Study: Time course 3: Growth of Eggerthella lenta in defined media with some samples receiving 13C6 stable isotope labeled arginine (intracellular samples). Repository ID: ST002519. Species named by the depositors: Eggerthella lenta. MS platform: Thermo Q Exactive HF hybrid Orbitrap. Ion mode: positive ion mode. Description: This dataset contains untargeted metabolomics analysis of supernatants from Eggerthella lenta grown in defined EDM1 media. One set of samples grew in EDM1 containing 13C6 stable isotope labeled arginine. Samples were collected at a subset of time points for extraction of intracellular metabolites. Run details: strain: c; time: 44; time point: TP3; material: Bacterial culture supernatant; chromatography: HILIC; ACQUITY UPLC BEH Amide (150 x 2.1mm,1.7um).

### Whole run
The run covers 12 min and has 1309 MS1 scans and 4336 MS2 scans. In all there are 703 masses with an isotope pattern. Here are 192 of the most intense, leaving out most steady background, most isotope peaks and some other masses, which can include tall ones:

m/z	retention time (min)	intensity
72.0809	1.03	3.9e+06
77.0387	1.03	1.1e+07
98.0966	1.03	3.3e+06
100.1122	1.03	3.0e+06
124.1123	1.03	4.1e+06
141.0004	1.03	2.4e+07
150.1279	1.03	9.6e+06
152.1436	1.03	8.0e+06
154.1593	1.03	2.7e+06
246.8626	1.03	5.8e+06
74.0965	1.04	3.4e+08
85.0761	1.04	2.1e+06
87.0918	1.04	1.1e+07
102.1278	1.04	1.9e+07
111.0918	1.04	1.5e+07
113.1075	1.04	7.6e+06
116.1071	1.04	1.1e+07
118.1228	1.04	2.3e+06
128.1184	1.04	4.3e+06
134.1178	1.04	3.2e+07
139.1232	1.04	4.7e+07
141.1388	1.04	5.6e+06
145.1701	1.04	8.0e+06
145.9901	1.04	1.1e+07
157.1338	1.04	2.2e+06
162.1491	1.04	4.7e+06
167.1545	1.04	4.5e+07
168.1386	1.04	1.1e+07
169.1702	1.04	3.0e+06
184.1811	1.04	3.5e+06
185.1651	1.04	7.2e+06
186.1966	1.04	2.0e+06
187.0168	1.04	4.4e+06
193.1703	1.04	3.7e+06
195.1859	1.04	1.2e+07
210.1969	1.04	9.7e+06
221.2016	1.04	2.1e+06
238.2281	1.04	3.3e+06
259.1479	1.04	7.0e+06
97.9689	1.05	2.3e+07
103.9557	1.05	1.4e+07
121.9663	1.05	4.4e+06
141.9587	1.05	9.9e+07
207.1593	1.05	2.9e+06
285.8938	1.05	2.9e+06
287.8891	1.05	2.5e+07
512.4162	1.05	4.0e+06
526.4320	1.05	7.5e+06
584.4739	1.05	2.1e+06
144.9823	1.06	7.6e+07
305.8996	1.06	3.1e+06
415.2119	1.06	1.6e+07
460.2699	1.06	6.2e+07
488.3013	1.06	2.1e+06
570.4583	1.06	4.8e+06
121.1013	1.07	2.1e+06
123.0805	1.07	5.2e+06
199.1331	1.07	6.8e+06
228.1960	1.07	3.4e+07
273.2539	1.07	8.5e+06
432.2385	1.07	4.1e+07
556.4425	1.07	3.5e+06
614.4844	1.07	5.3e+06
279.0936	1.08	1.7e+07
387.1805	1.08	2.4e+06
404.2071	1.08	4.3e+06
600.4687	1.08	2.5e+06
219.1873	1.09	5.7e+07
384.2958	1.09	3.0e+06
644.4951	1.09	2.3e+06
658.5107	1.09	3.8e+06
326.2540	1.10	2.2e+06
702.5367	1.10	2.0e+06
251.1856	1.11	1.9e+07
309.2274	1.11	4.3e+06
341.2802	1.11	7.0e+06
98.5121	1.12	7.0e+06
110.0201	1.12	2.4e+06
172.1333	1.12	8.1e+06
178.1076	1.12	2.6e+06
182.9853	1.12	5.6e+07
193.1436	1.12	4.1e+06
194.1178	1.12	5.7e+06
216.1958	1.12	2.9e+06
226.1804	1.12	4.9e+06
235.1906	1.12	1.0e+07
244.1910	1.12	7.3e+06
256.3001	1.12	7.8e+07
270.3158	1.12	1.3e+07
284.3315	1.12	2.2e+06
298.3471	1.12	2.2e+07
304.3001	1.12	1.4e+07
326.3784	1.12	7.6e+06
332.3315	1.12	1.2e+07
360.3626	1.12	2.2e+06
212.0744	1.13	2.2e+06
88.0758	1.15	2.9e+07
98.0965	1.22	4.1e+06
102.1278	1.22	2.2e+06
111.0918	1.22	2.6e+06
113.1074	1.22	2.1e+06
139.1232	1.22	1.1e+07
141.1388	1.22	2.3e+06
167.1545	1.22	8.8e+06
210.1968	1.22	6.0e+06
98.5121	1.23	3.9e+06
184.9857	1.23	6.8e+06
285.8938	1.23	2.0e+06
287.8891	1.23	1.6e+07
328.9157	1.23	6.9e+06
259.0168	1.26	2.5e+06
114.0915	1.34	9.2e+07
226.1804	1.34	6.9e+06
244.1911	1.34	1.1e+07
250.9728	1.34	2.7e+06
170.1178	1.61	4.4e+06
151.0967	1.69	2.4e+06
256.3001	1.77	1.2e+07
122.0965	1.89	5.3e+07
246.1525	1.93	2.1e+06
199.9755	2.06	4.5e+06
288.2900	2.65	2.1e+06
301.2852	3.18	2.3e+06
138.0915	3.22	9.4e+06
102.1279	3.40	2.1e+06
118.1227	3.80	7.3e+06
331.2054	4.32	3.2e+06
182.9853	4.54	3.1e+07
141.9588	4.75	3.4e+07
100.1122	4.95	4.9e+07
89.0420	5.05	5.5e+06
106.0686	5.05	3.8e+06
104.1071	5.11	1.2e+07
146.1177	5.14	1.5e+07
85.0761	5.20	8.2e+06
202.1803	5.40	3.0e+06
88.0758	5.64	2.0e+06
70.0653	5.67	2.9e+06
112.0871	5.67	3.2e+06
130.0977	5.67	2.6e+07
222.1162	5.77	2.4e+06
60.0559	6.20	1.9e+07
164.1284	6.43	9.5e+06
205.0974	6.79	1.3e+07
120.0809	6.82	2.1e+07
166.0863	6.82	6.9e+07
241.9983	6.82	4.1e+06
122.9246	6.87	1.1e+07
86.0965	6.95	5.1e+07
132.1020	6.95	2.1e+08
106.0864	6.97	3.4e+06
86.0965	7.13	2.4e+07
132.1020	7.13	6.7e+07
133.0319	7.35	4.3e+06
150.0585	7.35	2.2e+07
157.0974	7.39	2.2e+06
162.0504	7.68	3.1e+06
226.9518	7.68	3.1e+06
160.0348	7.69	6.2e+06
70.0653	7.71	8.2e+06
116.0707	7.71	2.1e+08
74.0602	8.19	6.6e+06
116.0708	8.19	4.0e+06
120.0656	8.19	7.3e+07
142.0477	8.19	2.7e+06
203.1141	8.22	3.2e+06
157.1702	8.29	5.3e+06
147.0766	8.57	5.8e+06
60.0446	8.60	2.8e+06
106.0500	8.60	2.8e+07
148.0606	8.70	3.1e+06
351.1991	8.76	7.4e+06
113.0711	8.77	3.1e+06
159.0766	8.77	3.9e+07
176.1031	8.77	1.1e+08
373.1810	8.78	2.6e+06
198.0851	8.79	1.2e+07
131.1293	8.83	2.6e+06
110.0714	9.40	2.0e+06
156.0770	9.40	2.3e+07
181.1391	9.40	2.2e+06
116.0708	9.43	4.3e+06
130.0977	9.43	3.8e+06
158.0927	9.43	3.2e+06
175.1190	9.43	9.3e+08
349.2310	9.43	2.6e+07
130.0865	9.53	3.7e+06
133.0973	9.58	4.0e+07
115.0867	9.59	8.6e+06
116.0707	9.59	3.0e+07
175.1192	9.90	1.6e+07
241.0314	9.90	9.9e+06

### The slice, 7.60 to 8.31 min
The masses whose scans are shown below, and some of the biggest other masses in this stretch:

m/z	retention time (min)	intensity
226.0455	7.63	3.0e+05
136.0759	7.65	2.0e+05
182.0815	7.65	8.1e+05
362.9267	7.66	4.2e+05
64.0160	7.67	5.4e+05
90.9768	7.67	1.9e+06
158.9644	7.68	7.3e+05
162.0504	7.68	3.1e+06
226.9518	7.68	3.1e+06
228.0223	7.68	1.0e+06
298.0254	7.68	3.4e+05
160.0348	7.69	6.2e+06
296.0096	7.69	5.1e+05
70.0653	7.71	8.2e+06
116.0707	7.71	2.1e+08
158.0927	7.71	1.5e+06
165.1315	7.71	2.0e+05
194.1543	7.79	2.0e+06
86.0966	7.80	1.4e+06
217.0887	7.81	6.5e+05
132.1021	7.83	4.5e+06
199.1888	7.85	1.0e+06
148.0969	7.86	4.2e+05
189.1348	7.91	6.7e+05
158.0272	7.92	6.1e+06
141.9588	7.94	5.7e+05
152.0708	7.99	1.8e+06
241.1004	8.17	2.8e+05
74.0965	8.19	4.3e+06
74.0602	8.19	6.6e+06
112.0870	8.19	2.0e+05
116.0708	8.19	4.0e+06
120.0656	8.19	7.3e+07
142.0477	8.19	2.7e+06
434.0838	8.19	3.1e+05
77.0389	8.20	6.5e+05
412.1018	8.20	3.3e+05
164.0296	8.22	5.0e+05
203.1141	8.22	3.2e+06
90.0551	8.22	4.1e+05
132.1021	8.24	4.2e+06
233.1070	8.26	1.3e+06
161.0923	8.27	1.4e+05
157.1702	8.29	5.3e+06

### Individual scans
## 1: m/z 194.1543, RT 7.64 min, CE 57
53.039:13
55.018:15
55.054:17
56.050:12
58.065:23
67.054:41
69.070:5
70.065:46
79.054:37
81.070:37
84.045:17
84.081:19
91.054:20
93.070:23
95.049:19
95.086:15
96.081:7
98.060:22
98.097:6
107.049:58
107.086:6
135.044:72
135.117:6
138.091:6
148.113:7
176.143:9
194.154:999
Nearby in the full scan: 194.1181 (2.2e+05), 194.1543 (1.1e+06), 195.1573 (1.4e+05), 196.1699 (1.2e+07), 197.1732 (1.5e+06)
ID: Likely formula C12H19NO ([M+H]+, ion C12H20NO+).
Ranked candidates for C12H19NO [M+H]+: 17% 1-azatricyclo[7.3.1.05,13]tridecan-2-one, O=C1CCC2CCCC3CCCN1C32; 83% other
Peak assignments: m/z 53.039 C4H5+ (loss of C8H15NO); m/z 55.018 C3H3O+ (loss of C9H17N); m/z 55.054 C4H7+ (loss of C8H13NO); m/z 56.050 C3H6N+ (loss of C9H14O); m/z 58.065 C3H8N+ (loss of C9H12O); m/z 67.054 C5H7+ (loss of C7H13NO); m/z 69.070 C5H9+ (loss of C7H11NO); m/z 70.065 C4H8N+ (loss of C8H12O); m/z 79.054 C6H7+ (loss of C6H13NO); m/z 81.070 C6H9+ (loss of C6H11NO); m/z 84.045 C4H6NO+ (loss of C8H14); m/z 84.081 C5H10N+ (loss of C7H10O); m/z 91.054 C7H7+ (loss of C5H13NO); m/z 93.070 C7H9+ (loss of C5H11NO); m/z 95.049 C6H7O+ (loss of C6H13N); m/z 95.086 C7H11+ (loss of C5H9NO); m/z 96.081 C6H10N+ (loss of C6H10O); m/z 98.060 C5H8NO+ (loss of C7H12); m/z 98.097 C6H12N+ (loss of C6H8O); m/z 107.049 C7H7O+ (loss of C5H13N); m/z 107.086 C8H11+ (loss of C4H9NO); m/z 135.117 C10H15+ (loss of C2H5NO); m/z 138.091 C8H12NO+ (loss of C4H8); m/z 148.113 C10H14N+ (loss of C2H6O); m/z 176.143 C12H18N+ (loss of H2O); m/z 194.154 precursor

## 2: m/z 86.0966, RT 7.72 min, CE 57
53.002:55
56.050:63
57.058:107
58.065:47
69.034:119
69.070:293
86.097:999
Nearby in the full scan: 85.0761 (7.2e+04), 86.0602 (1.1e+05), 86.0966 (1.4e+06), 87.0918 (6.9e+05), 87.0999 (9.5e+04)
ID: Likely formula C5H11N ([M+H]+, ion C5H12N+).
Ranked candidates for C5H11N [M+H]+: 7% pentan-2-imine, CCCC(C)=N; 7% Piperidine, C1CCNCC1; 86% other
Peak assignments: m/z 56.050 C3H6N+ (loss of C2H6); m/z 58.065 C3H8N+ (loss of C2H4); m/z 69.070 C5H9+ (loss of NH3); m/z 86.097 precursor

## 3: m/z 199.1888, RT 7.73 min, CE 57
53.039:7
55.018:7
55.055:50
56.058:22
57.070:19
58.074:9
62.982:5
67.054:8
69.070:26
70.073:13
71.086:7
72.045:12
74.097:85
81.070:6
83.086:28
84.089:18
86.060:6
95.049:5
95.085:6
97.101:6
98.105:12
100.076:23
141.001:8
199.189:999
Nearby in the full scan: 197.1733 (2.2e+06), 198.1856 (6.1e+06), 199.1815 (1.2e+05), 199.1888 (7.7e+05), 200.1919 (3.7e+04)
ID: Likely Azacyclotridecan-2-one, O=C1CCCCCCCCCCCN1 (C12H23NO, [M+H]+). What was isolated is the M+1 isotope of that ion.

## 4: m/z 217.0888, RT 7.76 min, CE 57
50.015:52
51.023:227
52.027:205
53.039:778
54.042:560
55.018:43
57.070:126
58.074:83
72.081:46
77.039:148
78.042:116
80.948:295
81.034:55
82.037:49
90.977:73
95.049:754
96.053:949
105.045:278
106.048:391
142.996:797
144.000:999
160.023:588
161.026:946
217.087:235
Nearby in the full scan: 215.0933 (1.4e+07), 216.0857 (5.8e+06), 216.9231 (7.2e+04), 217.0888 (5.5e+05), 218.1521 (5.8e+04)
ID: Reads as magnesium adduct ion (MgC4H16N3O4Na+).

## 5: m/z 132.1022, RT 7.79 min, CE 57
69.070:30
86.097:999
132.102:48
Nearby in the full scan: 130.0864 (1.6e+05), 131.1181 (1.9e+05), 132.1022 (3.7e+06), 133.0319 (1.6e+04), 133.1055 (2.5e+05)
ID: Likely formula C6H13NO2 ([M+H]+, ion C6H14NO2+). Class: Carboxylic acids and derivatives.
Ranked candidates for C6H13NO2 [M+H]+: 32% Leucine, CC(C)CC(N)C(=O)O; 13% Norleucine, CCCCC(N)C(=O)O; 55% other
Peak assignments: m/z 86.097 C5H12N+ (loss of CH2O2); m/z 132.102 precursor

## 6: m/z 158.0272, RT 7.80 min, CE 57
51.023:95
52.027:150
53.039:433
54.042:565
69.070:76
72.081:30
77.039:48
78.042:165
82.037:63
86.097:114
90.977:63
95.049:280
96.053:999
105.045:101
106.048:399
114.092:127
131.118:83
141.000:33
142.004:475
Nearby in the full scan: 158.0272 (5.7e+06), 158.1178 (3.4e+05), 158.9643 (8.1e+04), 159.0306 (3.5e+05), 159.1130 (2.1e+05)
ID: Composition C6H8NO2S+; not identified further. This scan alone may not settle the call. Much of the strong signal is not assigned to this ion.

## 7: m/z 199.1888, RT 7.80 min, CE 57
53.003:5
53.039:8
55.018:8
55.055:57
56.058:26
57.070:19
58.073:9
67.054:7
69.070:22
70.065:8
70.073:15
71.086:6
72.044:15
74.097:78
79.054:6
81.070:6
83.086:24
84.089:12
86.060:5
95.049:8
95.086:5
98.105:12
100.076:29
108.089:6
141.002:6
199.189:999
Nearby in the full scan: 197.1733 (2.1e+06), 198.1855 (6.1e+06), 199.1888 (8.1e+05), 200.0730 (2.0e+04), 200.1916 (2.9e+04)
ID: Likely Azacyclotridecan-2-one, O=C1CCCCCCCCCCCN1 (C12H23NO, [M+H]+). What was isolated is the M+1 isotope of that ion.

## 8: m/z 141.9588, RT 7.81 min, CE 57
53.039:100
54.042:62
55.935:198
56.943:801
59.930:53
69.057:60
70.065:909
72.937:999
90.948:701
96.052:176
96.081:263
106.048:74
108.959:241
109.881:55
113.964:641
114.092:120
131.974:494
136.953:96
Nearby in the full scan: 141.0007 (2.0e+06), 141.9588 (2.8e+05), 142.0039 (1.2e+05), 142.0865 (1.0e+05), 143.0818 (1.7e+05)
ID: Reads as inorganic or metal-containing ion.

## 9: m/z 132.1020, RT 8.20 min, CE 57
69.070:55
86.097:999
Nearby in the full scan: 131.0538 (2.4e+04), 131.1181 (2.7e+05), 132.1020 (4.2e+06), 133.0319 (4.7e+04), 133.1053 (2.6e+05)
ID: Likely formula C6H13NO2 ([M+H]+, ion C6H14NO2+). Class: Carboxylic acids and derivatives.
Ranked candidates for C6H13NO2 [M+H]+: 32% Leucine, CC(C)CC(N)C(=O)O; 9% Isoleucine, CCC(C)C(N)C(=O)O; 59% other
Peak assignments: m/z 69.070 C5H9+ (loss of CH5NO2); m/z 86.097 C5H12N+ (loss of CH2O2)

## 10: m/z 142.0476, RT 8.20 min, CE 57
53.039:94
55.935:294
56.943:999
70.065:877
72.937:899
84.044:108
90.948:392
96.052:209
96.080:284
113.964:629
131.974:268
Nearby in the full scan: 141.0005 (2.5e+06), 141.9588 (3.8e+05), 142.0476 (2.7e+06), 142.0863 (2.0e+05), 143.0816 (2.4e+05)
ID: Tentative composition C4H9NNaO3+. Much of the strong signal is not assigned to this ion.

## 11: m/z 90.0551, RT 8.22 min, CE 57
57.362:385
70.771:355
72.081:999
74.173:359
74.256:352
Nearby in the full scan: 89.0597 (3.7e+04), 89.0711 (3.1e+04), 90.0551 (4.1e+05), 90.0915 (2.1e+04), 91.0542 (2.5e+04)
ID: Composition C3H8NO2+; not identified further. This scan alone may not settle the call. Much of the strong signal is not assigned to this ion.

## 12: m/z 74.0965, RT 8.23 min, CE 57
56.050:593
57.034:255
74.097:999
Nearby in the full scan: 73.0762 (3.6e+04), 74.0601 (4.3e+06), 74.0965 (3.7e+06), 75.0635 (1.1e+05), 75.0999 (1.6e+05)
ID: Composition C4H12N+; not identified further. This scan alone may not settle the call. The spectrum may be mixed.

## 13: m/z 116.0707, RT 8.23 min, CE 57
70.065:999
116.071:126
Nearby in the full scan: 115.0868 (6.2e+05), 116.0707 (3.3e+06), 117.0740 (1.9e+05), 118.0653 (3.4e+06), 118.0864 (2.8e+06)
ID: Likely formula C5H9NO2 ([M+H]+, ion C5H10NO2+). Class: Carboxylic acids and derivatives. This scan alone may not settle the call.
Ranked candidates for C5H9NO2 [M+H]+: 31% Proline, O=C(O)C1CCCN1; 69% other
Peak assignments: m/z 70.065 C4H8N+ (loss of CH2O2); m/z 116.071 precursor

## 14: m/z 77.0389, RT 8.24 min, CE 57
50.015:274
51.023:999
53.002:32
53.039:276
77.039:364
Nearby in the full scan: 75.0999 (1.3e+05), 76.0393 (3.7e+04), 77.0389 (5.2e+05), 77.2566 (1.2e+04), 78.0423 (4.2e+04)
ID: Composition C6H5+; not identified further. Possibly formed in the source.
Peak assignments: m/z 50.015 C4H2+•; m/z 51.023 C4H3+ (loss of C2H2); m/z 77.039 precursor

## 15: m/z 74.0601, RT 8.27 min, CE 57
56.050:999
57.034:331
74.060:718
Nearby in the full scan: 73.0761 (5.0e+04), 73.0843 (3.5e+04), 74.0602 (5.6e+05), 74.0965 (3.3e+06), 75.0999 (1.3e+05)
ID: Likely formula C3H7NO ([M+H]+, ion C3H8NO+). The spectrum may be mixed.
Ranked candidates for C3H7NO [M+H]+: 22% Aminoacetone, CC(=O)CN; 4% Propanamide, CCC(N)=O; 3% 3-Aminopropanal, NCCC=O; 71% other
Peak assignments: m/z 56.050 C3H6N+ (loss of H2O); m/z 57.034 C3H5O+ (loss of NH3); m/z 74.060 precursor

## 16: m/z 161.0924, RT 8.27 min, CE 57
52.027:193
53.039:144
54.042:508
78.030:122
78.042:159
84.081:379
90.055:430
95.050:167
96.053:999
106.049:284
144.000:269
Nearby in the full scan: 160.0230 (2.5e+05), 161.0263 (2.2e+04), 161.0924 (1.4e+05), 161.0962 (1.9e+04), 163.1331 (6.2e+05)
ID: Tentative composition C6H13N2O3+.

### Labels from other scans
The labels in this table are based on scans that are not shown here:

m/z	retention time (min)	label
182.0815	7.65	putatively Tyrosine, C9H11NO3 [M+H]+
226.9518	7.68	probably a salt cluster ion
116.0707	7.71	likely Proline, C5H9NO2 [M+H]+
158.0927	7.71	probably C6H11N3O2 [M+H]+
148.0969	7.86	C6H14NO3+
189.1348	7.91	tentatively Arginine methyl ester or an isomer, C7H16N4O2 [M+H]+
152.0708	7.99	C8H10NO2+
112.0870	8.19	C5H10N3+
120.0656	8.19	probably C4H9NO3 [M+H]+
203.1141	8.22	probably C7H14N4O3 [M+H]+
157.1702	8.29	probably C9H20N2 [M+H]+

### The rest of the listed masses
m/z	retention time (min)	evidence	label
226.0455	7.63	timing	probably [M+2Na-H]+ of the molecule that gives 182.0815 (putatively Tyrosine)
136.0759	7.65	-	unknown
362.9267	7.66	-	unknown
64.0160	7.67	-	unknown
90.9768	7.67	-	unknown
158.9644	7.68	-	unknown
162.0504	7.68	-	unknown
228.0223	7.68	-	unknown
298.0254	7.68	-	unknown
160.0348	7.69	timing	probably [M+2Na-H]+ of the molecule that gives 116.0707 (likely Proline)
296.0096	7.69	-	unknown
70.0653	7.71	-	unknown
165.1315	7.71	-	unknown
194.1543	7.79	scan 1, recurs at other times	probably C12H19NO [M+H]+ (perhaps background, or a peak's tail)
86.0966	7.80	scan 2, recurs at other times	probably C5H11N [M+H]+ (perhaps background, or a peak's tail)
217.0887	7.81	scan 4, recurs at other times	probably a magnesium adduct ion (perhaps background, or a peak's tail)
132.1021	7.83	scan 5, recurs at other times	probably C6H13NO2 [M+H]+ (perhaps background, or a peak's tail)
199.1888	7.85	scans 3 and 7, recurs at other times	perhaps an isotope peak of C12H24NO+ (perhaps background, or a peak's tail)
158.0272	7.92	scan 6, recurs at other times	probably C6H8NO2S+ (the spectrum may be mixed) (perhaps background, or a peak's tail)
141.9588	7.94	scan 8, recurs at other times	probably an inorganic or metal-containing ion (perhaps background, or a peak's tail)
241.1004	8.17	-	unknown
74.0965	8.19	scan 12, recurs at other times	probably C4H12N+ (the spectrum may be mixed) (perhaps background, or a peak's tail)
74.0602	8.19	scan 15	probably C3H7NO [M+H]+ (the spectrum may be mixed)
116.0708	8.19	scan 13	probably C5H9NO2 [M+H]+
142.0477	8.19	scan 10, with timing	probably [M+Na]+ of the molecule that gives 120.0656 (C4H9NO3)
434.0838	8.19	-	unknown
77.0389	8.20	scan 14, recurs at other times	C6H5+ (perhaps background, or a peak's tail)
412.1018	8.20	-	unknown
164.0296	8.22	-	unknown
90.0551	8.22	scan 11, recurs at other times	probably C3H8NO2+ (the spectrum may be mixed) (perhaps background, or a peak's tail)
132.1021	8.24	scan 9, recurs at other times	probably C6H13NO2 [M+H]+ (perhaps background, or a peak's tail)
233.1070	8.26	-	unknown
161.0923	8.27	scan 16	tentatively C6H13N2O3+

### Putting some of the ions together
- At 7.65 min, 2 masses probably come from one molecule, putatively Tyrosine (C9H11NO3): 182.0815 [M+H]+ and 226.0455 [M+2Na-H]+.
- At 7.71 min, 2 masses probably come from one molecule, likely Proline (C5H9NO2): 116.0707 [M+H]+ and 160.0348 [M+2Na-H]+.
- At 8.19 min, 2 masses probably come from one molecule, C4H9NO3: 120.0656 [M+H]+ and 142.0477 [M+Na]+.